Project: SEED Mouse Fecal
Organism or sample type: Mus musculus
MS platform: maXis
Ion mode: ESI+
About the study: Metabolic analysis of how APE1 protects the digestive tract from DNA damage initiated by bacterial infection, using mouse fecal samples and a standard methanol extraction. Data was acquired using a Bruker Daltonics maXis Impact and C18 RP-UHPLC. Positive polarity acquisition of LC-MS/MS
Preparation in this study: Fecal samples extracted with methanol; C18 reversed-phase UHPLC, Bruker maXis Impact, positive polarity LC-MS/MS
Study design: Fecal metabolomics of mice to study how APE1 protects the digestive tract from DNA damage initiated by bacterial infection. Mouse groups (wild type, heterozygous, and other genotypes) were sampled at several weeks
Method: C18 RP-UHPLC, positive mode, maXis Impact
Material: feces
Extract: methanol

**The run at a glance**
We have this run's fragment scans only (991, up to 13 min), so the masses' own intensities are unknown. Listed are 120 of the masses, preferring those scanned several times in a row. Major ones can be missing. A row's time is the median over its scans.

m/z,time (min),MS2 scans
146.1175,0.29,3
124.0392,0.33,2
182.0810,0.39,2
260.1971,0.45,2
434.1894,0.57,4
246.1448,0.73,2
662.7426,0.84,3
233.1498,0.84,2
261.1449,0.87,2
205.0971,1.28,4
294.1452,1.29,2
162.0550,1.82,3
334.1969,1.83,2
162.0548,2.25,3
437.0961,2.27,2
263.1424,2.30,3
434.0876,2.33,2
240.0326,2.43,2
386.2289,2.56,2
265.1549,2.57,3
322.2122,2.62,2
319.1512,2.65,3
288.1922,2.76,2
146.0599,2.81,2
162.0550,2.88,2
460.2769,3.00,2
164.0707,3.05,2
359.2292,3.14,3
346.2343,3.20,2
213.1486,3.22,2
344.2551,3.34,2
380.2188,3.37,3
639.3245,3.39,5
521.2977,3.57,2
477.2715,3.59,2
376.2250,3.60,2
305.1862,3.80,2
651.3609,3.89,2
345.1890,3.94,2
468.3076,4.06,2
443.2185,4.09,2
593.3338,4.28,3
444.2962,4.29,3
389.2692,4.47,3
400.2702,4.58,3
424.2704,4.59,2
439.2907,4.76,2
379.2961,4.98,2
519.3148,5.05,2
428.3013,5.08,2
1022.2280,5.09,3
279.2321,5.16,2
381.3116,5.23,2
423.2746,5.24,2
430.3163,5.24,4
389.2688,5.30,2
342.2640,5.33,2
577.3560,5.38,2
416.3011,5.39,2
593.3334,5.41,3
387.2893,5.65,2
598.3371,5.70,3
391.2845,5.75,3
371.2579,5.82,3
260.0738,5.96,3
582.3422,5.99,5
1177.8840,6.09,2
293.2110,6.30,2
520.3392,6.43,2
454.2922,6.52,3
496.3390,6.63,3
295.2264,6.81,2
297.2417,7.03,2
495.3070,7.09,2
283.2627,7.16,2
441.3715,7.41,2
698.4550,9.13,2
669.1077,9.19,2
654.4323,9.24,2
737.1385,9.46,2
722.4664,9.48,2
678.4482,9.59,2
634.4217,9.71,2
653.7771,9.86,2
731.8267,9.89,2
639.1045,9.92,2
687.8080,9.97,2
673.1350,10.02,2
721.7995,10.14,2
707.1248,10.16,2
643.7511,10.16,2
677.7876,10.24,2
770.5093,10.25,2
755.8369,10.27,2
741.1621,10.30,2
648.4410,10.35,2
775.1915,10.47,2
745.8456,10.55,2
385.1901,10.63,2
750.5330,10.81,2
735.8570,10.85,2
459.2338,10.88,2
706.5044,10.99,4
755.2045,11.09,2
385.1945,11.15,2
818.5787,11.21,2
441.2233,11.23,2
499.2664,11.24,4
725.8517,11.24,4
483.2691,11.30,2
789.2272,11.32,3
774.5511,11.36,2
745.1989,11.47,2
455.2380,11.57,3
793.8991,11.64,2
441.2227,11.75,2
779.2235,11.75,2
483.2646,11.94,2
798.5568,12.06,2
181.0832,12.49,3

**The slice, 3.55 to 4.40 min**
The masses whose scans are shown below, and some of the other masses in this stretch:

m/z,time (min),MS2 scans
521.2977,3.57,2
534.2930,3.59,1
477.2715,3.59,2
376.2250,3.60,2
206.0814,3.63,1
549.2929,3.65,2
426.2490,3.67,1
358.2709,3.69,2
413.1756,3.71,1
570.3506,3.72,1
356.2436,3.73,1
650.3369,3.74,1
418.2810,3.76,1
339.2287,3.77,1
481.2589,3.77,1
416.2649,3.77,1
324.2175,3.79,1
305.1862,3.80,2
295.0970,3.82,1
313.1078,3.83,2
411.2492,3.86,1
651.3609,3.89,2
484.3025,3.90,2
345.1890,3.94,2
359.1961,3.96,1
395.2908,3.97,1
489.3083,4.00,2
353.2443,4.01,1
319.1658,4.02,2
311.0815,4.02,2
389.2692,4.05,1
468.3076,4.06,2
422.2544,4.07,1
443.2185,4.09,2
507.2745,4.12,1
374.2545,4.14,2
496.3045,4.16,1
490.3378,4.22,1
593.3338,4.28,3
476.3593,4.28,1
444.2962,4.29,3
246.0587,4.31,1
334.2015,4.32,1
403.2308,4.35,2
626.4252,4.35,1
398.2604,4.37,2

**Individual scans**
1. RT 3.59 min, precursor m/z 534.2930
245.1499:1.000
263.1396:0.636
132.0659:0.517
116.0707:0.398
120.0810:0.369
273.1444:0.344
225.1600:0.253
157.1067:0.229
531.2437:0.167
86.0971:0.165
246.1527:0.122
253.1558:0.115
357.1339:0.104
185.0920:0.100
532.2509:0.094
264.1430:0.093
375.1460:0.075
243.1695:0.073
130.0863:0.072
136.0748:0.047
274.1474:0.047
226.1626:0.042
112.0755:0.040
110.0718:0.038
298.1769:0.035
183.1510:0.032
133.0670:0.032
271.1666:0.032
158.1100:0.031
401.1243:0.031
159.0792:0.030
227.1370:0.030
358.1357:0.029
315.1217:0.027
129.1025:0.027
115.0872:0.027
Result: Fragments with one fitting formula: 132.0659 C5H10NO3+, 130.0863 C6H12NO2+, 120.0810 C8H10N+, 116.0707 C5H10NO2+, 86.0971 C5H12N+.

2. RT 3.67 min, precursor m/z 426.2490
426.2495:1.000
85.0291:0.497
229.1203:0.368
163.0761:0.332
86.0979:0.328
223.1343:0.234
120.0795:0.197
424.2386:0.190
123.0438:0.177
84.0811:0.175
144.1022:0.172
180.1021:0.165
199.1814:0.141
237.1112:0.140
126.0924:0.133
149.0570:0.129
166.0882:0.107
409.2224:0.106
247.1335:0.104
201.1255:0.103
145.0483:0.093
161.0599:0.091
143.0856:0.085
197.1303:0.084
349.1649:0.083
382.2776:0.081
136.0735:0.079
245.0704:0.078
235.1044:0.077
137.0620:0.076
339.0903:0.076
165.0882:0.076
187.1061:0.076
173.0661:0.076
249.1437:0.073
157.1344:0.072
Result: Tentative composition C22H36NO7+. Estimated probability 0.54.
Annotated peaks: 84.0811: C5H10N+; 85.0291: C4H5O2+; 123.0438: C7H7O2+; 143.0856: C11H11+; 144.1022: C7H14NO2+; 161.0599: C10H9O2+; 163.0761: C10H11O2+; 180.1021: C10H14NO2+; 223.1343: C16H17N+•; 237.1112: C13H17O4+ (loss of C9H19NO3); 247.1335: C15H19O3+ (loss of C7H17NO4); 349.1649: C19H25O6+; 409.2224: C22H33O7+ (loss of NH3); 426.2495: precursor

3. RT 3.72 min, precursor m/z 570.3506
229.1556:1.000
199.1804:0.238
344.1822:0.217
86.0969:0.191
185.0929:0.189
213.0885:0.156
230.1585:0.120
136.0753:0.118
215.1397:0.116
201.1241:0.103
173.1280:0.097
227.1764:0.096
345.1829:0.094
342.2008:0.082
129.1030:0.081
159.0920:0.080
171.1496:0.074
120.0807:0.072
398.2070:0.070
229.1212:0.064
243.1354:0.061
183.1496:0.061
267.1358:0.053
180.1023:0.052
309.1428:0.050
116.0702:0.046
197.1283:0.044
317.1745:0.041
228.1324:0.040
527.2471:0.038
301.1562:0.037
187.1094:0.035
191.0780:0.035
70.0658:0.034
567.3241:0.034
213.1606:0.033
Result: Fragments with one fitting formula: 171.1496 C9H19N2O+, 129.1030 C6H13N2O+, 120.0807 C8H10N+, 86.0969 C5H12N+.

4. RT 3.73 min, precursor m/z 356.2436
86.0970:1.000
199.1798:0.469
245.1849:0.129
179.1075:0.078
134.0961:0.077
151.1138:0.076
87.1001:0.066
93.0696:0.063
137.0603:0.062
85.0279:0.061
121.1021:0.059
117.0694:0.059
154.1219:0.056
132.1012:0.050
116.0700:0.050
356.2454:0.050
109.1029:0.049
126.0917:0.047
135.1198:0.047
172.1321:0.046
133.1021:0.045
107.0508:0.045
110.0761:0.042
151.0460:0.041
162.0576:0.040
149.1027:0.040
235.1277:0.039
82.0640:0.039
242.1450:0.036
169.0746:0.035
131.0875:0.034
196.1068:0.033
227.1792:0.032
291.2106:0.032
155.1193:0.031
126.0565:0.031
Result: Tentative composition C19H34NO5+. Estimated probability 0.54.
Annotated peaks: 85.0279: C4H5O2+; 86.0970: C5H12N+; 93.0696: C7H9+; 116.0700: C5H10NO2+; 117.0694: C9H9+; 126.0917: C7H12NO+; 132.1012: C6H14NO2+; 134.0961: C9H12N+; 137.0603: C8H9O2+; 154.1219: C9H16NO+; 172.1321: C9H18NO2+ (loss of C10H16O3); 356.2454: precursor

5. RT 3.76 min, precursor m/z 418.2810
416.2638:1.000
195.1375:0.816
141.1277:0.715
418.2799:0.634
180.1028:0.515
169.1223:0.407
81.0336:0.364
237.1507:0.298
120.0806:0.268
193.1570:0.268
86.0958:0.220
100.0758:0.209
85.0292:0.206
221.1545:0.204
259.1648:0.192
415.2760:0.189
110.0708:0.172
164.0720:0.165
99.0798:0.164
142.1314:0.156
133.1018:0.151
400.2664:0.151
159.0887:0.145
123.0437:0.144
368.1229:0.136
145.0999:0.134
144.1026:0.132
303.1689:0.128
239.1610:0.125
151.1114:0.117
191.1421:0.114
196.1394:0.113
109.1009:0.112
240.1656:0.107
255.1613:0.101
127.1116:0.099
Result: Fragments with one fitting formula: 169.1223 C10H17O2+, 144.1026 C7H14NO2+, 141.1277 C9H17O+, 133.1018 C10H13+, 120.0806 C8H10N+, 110.0708 C5H8N3+, 109.1009 C8H13+, 100.0758 C5H10NO+, 86.0958 C5H12N+, 85.0292 C4H5O2+, 81.0336 C5H5O+.

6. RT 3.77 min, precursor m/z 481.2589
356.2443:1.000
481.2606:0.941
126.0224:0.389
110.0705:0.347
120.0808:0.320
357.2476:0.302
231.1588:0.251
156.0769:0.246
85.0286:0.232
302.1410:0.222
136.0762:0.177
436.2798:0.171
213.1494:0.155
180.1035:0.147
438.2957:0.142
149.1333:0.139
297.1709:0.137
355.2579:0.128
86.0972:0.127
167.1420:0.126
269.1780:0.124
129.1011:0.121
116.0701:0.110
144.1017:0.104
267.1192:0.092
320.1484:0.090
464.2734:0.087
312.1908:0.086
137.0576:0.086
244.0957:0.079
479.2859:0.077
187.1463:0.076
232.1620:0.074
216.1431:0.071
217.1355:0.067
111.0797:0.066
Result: Fragments with one fitting formula: 136.0762 C8H10NO+, 120.0808 C8H10N+, 116.0701 C5H10NO2+, 110.0705 C5H8N3+, 86.0972 C5H12N+, 85.0286 C4H5O2+.

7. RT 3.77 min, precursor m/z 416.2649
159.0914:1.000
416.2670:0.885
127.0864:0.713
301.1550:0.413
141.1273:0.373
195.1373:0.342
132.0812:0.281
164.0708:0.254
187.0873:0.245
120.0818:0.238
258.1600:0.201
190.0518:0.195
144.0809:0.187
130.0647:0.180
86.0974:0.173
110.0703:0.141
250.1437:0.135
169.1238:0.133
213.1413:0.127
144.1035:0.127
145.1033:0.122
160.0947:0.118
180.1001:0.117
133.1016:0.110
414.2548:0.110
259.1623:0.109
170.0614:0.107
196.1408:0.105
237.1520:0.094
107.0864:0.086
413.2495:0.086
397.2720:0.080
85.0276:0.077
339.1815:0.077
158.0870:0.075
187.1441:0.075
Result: Fragments with one fitting formula: 159.0914 C10H11N2+, 144.0809 C10H10N+, 141.1273 C9H17O+, 133.1016 C10H13+, 132.0812 C9H10N+, 130.0647 C9H8N+, 110.0703 C5H8N3+, 85.0276 C4H5O2+.

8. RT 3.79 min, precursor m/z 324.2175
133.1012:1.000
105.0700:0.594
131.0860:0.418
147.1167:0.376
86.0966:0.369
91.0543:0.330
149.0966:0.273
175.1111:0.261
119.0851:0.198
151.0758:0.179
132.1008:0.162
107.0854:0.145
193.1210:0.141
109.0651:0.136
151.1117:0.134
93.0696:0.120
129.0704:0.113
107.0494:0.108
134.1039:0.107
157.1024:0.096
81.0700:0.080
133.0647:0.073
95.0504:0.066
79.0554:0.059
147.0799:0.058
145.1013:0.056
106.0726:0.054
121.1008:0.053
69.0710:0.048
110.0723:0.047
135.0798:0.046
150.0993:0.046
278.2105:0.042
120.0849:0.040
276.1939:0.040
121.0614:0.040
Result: Tentatively JA-L-Ile, CCC=CCC1C(=O)CCC1CC(=O)NC(C(=O)O)C(C)CC or a related isomer (C18H29NO4, [M+H]+). Estimated probability 0.52.
Annotated peaks: 81.0700: C6H9+; 86.0966: C5H12N+; 91.0543: C7H7+; 93.0696: C7H9+; 105.0700: C8H9+; 107.0494: C7H7O+; 107.0854: C8H11+; 109.0651: C7H9O+; 119.0851: C9H11+; 121.1008: C9H13+; 129.0704: C10H9+; 131.0860: C10H11+ (loss of C8H19NO4); 132.1008: C6H14NO2+ (loss of C12H16O2); 133.0647: C9H9O+ (loss of C9H21NO3); 133.1012: C10H13+ (loss of C8H17NO4); 135.0798: C9H11O+ (loss of C9H19NO3); 145.1013: C11H13+ (loss of C7H17NO4); 147.0799: C10H11O+ (loss of C8H19NO3); 147.1167: C11H15+ (loss of C7H15NO4); 149.0966: C10H13O+ (loss of C8H17NO3); 151.0758: C9H11O2+ (loss of C9H19NO2); 151.1117: C10H15O+ (loss of C8H15NO3); 175.1111: C12H15O+ (loss of C6H15NO3); 278.2105: C17H28NO2+ (loss of CH2O2)

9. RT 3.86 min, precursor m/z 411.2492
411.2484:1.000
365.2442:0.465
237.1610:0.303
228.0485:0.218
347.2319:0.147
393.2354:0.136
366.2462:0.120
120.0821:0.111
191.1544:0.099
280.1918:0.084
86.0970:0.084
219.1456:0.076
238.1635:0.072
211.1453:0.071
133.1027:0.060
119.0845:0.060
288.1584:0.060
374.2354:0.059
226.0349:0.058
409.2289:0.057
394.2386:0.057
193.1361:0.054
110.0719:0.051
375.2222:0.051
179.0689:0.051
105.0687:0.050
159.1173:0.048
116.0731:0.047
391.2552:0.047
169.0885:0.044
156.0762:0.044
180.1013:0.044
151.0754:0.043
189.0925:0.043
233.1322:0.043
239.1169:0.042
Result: Tentative composition C21H35N2O6+. This spectrum alone may not be enough to confirm it.

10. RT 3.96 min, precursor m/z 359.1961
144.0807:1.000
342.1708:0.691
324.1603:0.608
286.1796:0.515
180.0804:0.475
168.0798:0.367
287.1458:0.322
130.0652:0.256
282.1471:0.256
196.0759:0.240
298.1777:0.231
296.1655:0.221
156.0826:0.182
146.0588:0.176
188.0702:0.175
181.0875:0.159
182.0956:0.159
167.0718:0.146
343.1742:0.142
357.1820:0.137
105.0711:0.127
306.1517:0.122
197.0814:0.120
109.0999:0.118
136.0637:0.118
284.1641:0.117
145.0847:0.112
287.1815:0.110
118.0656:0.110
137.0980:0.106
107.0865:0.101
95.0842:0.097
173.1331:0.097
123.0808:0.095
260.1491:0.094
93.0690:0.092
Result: C20H27N2O4+; most likely C20H26N2O4 as [M+H]+. No structure assigned. Estimated probability 0.84.
Annotated peaks: 93.0690: C7H9+; 118.0656: C8H8N+; 123.0808: C8H11O+; 130.0652: C9H8N+; 136.0637: C7H8N2O+•; 144.0807: C10H10N+; 168.0798: C12H10N+ (loss of C8H17NO4); 173.1331: C13H17+ (loss of C7H10N2O4); 180.0804: C13H10N+ (loss of C7H17NO4); 181.0875: C13H11N+•; 182.0956: C13H12N+ (loss of C7H15NO4); 188.0702: C11H10NO2+ (loss of C9H17NO2); 196.0759: C13H10NO+ (loss of C7H17NO3); 282.1471: C18H20NO2+ (loss of C2H7NO2); 284.1641: C18H22NO2+ (loss of C2H5NO2); 286.1796: C18H24NO2+ (loss of C2H3NO2); 296.1655: C19H22NO2+ (loss of CH5NO2); 324.1603: C20H22NO3+ (loss of H2O + NH3); 342.1708: C20H24NO4+ (loss of NH3)
Chance of each structure for C20H26N2O4 [M+H]+: 0.15 O=C(O)CCCCCCCC1NC(C(=O)O)Cc2c1[nH]c1ccccc21 (in silico); 0.85 other

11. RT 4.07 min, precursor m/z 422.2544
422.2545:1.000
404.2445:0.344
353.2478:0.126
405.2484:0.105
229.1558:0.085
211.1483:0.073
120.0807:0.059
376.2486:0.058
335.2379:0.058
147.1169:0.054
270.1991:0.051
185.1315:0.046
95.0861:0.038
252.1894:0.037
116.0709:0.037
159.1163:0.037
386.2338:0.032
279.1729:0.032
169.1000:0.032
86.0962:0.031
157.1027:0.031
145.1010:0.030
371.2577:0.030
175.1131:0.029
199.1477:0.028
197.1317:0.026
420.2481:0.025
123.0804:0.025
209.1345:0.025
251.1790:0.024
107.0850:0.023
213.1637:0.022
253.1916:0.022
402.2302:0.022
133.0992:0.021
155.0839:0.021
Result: Tentative composition C23H36NO6+. Estimated probability 0.82.
Annotated peaks: 86.0962: C5H12N+; 95.0861: C7H11+; 107.0850: C8H11+; 116.0709: C5H10NO2+; 120.0807: C8H10N+; 123.0804: C8H11O+; 145.1010: C11H13+; 147.1169: C11H15+; 159.1163: C12H15+; 185.1315: C14H17+; 197.1317: C15H17+; 199.1477: C15H19+; 211.1483: C16H19+; 213.1637: C16H21+; 270.1991: C19H26O+•; 279.1729: C20H23O+; 376.2486: C22H34NO4+ (loss of CH2O2); 386.2338: C23H32NO4+ (loss of 2 H2O); 404.2445: C23H34NO5+ (loss of H2O)

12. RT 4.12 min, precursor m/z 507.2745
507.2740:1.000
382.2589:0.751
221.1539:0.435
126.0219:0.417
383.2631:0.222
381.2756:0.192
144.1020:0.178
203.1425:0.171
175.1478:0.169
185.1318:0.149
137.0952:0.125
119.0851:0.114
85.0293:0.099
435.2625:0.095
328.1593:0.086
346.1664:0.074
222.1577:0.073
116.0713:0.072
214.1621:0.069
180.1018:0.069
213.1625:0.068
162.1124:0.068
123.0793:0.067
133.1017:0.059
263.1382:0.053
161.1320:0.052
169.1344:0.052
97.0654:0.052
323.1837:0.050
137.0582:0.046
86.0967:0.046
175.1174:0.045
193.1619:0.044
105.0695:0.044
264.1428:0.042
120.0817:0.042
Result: Tentative composition C23H43N2O8S+. Estimated probability 0.51.
Annotated peaks: 85.0293: C4H5O2+; 86.0967: C5H12N+; 97.0654: C6H9O+; 105.0695: C8H9+; 116.0713: C5H10NO2+; 119.0851: C9H11+; 126.0219: C2H8NO3S+; 133.1017: C10H13+; 137.0952: C9H13O+; 144.1020: C7H14NO2+; 161.1320: C12H17+; 162.1124: C7H16NO3+; 175.1478: C13H19+; 180.1018: C10H14NO2+; 185.1318: C14H17+; 203.1425: C14H19O+; 213.1625: C16H21+; 214.1621: C12H24NS+; 221.1539: C14H21O2+; 263.1382: C14H19N2O3+; 323.1837: C18H27O5+; 346.1664: C16H28NO5S+ (loss of C7H15NO3); 381.2756: C21H37N2O4+ (loss of C2H6O4S); 382.2589: C21H36NO5+ (loss of C2H7NO3S); 507.2740: precursor

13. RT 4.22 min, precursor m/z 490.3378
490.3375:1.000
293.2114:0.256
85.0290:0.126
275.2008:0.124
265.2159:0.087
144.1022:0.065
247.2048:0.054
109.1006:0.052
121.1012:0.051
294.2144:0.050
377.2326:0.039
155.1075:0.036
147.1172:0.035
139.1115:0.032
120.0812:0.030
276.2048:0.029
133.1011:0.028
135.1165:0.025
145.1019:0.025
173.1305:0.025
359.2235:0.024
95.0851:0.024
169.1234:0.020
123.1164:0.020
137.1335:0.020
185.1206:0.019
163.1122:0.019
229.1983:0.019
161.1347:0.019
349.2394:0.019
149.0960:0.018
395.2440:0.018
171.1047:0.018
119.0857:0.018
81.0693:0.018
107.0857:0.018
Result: Tentative composition C25H48NO8+. Estimated probability 0.67.
Annotated peaks: 81.0693: C6H9+; 85.0290: C4H5O2+; 95.0851: C7H11+; 107.0857: C8H11+; 109.1006: C8H13+; 119.0857: C9H11+; 120.0812: C8H10N+; 121.1012: C9H13+; 123.1164: C9H15+; 133.1011: C10H13+; 135.1165: C10H15+; 139.1115: C9H15O+; 144.1022: C7H14NO2+; 145.1019: C11H13+; 147.1172: C11H15+; 149.0960: C10H13O+; 155.1075: C9H15O2+; 163.1122: C11H15O+; 247.2048: C17H27O+; 265.2159: C17H29O2+; 377.2326: C22H33O5+; 395.2440: C22H35O6+; 490.3375: precursor

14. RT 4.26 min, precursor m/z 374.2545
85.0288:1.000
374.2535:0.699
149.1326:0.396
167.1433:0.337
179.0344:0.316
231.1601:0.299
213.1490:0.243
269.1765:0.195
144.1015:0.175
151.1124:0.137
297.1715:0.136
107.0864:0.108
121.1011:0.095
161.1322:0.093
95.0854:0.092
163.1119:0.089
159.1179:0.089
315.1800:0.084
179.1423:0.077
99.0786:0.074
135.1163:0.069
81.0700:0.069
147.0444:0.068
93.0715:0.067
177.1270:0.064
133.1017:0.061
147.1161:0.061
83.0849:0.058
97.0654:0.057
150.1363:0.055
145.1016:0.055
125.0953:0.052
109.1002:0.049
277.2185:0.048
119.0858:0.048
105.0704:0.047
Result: Lipid: CAR 12:1;O2 (C19H35NO6, [M+H]+). Only the carbons, unsaturation and extra oxygens of the chain are known.
Annotated peaks: 81.0700: C6H9+; 83.0849: C6H11+; 85.0288: C4H5O2+; 95.0854: C7H11+; 97.0654: C6H9O+; 105.0704: C8H9+; 107.0864: C8H11+; 109.1002: C8H13+; 119.0858: C9H11+; 121.1011: C9H13+; 125.0953: C8H13O+; 133.1017: C10H13+; 135.1163: C10H15+; 144.1015: C7H14NO2+; 145.1016: C11H13+; 147.0444: C9H7O2+; 147.1161: C11H15+; 149.1326: C11H17+; 151.1124: C10H15O+; 161.1322: C12H17+; 163.1119: C11H15O+; 167.1433: C11H19O+; 177.1270: C12H17O+; 179.0344: C9H7O4+; 179.1423: C12H19O+ (loss of C7H17NO5); 213.1490: C12H21O3+ (loss of C7H15NO3); 231.1601: C12H23O4+ (loss of C7H13NO2); 269.1765: C18H23NO+•; 315.1800: C16H27O6+ (loss of C3H9N); 374.2535: precursor

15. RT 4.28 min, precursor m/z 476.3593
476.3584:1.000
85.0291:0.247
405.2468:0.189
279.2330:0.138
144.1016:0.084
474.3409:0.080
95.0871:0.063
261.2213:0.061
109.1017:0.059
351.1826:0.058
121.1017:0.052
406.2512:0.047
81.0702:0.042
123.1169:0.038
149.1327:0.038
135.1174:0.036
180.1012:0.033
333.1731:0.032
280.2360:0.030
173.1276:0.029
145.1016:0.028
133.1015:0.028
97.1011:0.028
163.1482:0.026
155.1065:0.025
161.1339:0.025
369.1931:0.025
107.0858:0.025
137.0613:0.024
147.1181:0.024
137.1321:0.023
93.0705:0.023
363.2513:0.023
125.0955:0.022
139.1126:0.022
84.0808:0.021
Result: Fragments with one fitting formula: 163.1482 C12H19+, 149.1327 C11H17+, 145.1016 C11H13+, 137.1321 C10H17+, 135.1174 C10H15+, 133.1015 C10H13+, 123.1169 C9H15+, 121.1017 C9H13+, 109.1017 C8H13+, 107.0858 C8H11+, 97.1011 C7H13+, 93.0705 C7H9+, 85.0291 C4H5O2+, 84.0808 C5H10N+, 81.0702 C6H9+.

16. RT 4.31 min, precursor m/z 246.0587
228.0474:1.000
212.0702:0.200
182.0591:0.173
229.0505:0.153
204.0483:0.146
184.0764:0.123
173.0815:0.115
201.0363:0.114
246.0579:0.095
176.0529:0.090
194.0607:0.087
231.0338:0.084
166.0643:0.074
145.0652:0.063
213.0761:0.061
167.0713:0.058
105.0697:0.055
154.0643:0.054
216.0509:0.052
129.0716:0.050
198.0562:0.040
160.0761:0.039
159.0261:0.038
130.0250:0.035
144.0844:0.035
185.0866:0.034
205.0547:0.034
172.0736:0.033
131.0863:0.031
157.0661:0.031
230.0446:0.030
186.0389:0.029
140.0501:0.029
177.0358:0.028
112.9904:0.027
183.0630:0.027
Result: C13H12NO2S+; most likely C13H11NO2S as [M+H]+. No structure assigned. Estimated probability 0.97.
Annotated peaks: 105.0697: C8H9+ (loss of C5H3NO2S); 145.0652: C10H9O+ (loss of C3H3NOS); 154.0643: C11H8N+ (loss of C2H4O2S); 166.0643: C12H8N+ (loss of CH4O2S); 176.0529: C10H10NS+ (loss of C3H2O2); 182.0591: C12H8NO+ (loss of CH4OS); 184.0764: C12H10NO+ (loss of CH2OS); 194.0607: C13H8NO+; 201.0363: C12H9OS+ (loss of CH3NO); 204.0483: C11H10NOS+ (loss of C2H2O); 212.0702: C13H10NO2+ (loss of H2S); 228.0474: C13H10NOS+ (loss of H2O); 246.0579: precursor

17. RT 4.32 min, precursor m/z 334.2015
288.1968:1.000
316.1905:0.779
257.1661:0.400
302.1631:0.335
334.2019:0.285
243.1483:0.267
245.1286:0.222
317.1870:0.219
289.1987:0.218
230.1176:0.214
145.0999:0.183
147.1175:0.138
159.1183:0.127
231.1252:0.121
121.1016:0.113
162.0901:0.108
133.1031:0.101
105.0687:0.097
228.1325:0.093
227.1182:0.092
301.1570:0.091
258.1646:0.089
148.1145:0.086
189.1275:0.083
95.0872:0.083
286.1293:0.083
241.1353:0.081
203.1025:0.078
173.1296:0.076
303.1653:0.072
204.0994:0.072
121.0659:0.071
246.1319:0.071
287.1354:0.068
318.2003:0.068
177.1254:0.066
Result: Ion formula C19H28NO4+; adduct and structure open. Estimated probability 1.00.
Annotated peaks: 121.1016: C9H13+; 147.1175: C11H15+ (loss of C8H13NO4); 189.1275: C13H17O+ (loss of C6H11NO3); 230.1176: C14H16NO2+ (loss of C5H12O2); 231.1252: C14H17NO2+•; 288.1968: C18H26NO2+ (loss of CH2O2); 316.1905: C19H26NO3+ (loss of H2O); 334.2019: precursor

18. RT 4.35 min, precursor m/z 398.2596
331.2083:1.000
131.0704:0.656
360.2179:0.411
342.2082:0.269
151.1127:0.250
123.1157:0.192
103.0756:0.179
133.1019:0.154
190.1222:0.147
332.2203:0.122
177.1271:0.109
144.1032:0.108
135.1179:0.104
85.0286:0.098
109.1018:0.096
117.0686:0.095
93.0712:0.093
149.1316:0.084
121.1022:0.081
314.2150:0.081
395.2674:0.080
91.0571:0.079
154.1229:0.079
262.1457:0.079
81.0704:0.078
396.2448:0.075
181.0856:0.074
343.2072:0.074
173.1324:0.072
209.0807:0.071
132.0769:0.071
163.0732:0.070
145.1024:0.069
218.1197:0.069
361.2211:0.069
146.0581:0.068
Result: Fragments with one fitting formula: 173.1324 C13H17+, 154.1229 C9H16NO+, 149.1316 C11H17+, 133.1019 C10H13+, 131.0704 C6H11O3+, 109.1018 C8H13+, 103.0756 C5H11O2+, 85.0286 C4H5O2+, 81.0704 C6H9+.

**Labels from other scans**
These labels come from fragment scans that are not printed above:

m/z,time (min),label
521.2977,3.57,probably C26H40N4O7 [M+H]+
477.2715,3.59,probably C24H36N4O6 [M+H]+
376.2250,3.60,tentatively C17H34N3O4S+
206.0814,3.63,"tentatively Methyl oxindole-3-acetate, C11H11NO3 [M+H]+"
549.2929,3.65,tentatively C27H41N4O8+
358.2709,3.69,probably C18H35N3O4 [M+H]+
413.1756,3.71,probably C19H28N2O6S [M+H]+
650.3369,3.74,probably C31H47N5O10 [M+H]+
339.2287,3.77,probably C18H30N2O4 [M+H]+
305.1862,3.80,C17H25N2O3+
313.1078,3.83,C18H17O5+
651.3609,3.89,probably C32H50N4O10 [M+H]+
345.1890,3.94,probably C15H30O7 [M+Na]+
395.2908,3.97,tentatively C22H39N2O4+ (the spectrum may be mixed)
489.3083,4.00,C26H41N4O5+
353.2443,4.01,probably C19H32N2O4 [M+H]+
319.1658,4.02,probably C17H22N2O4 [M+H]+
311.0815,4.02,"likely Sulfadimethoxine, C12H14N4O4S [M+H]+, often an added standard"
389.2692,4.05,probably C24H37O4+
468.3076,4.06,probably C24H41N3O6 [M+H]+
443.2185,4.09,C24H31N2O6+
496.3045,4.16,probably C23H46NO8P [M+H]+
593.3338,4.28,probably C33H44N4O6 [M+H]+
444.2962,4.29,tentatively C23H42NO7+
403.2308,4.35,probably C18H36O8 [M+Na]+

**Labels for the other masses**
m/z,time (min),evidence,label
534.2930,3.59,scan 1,unknown
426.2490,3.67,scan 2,tentatively C22H36NO7+
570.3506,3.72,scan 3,unknown
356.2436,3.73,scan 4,tentatively C19H34NO5+
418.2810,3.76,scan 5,unknown
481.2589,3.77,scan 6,unknown
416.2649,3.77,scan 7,unknown
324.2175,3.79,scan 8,"tentatively JA-L-Ile or an isomer, C18H29NO4 [M+H]+"
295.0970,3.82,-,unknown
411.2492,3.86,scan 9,tentatively C21H35N2O6+
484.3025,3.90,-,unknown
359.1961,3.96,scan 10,probably C20H26N2O4 [M+H]+
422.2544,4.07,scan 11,tentatively C23H36NO6+
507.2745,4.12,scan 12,tentatively C23H43N2O8S+
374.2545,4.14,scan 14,"CAR 12:1;O2, C19H35NO6 [M+H]+"
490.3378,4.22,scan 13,tentatively C25H48NO8+
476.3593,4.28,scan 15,unknown
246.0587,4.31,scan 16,probably C13H11NO2S [M+H]+
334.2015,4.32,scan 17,C19H28NO4+
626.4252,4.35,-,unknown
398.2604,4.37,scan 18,unknown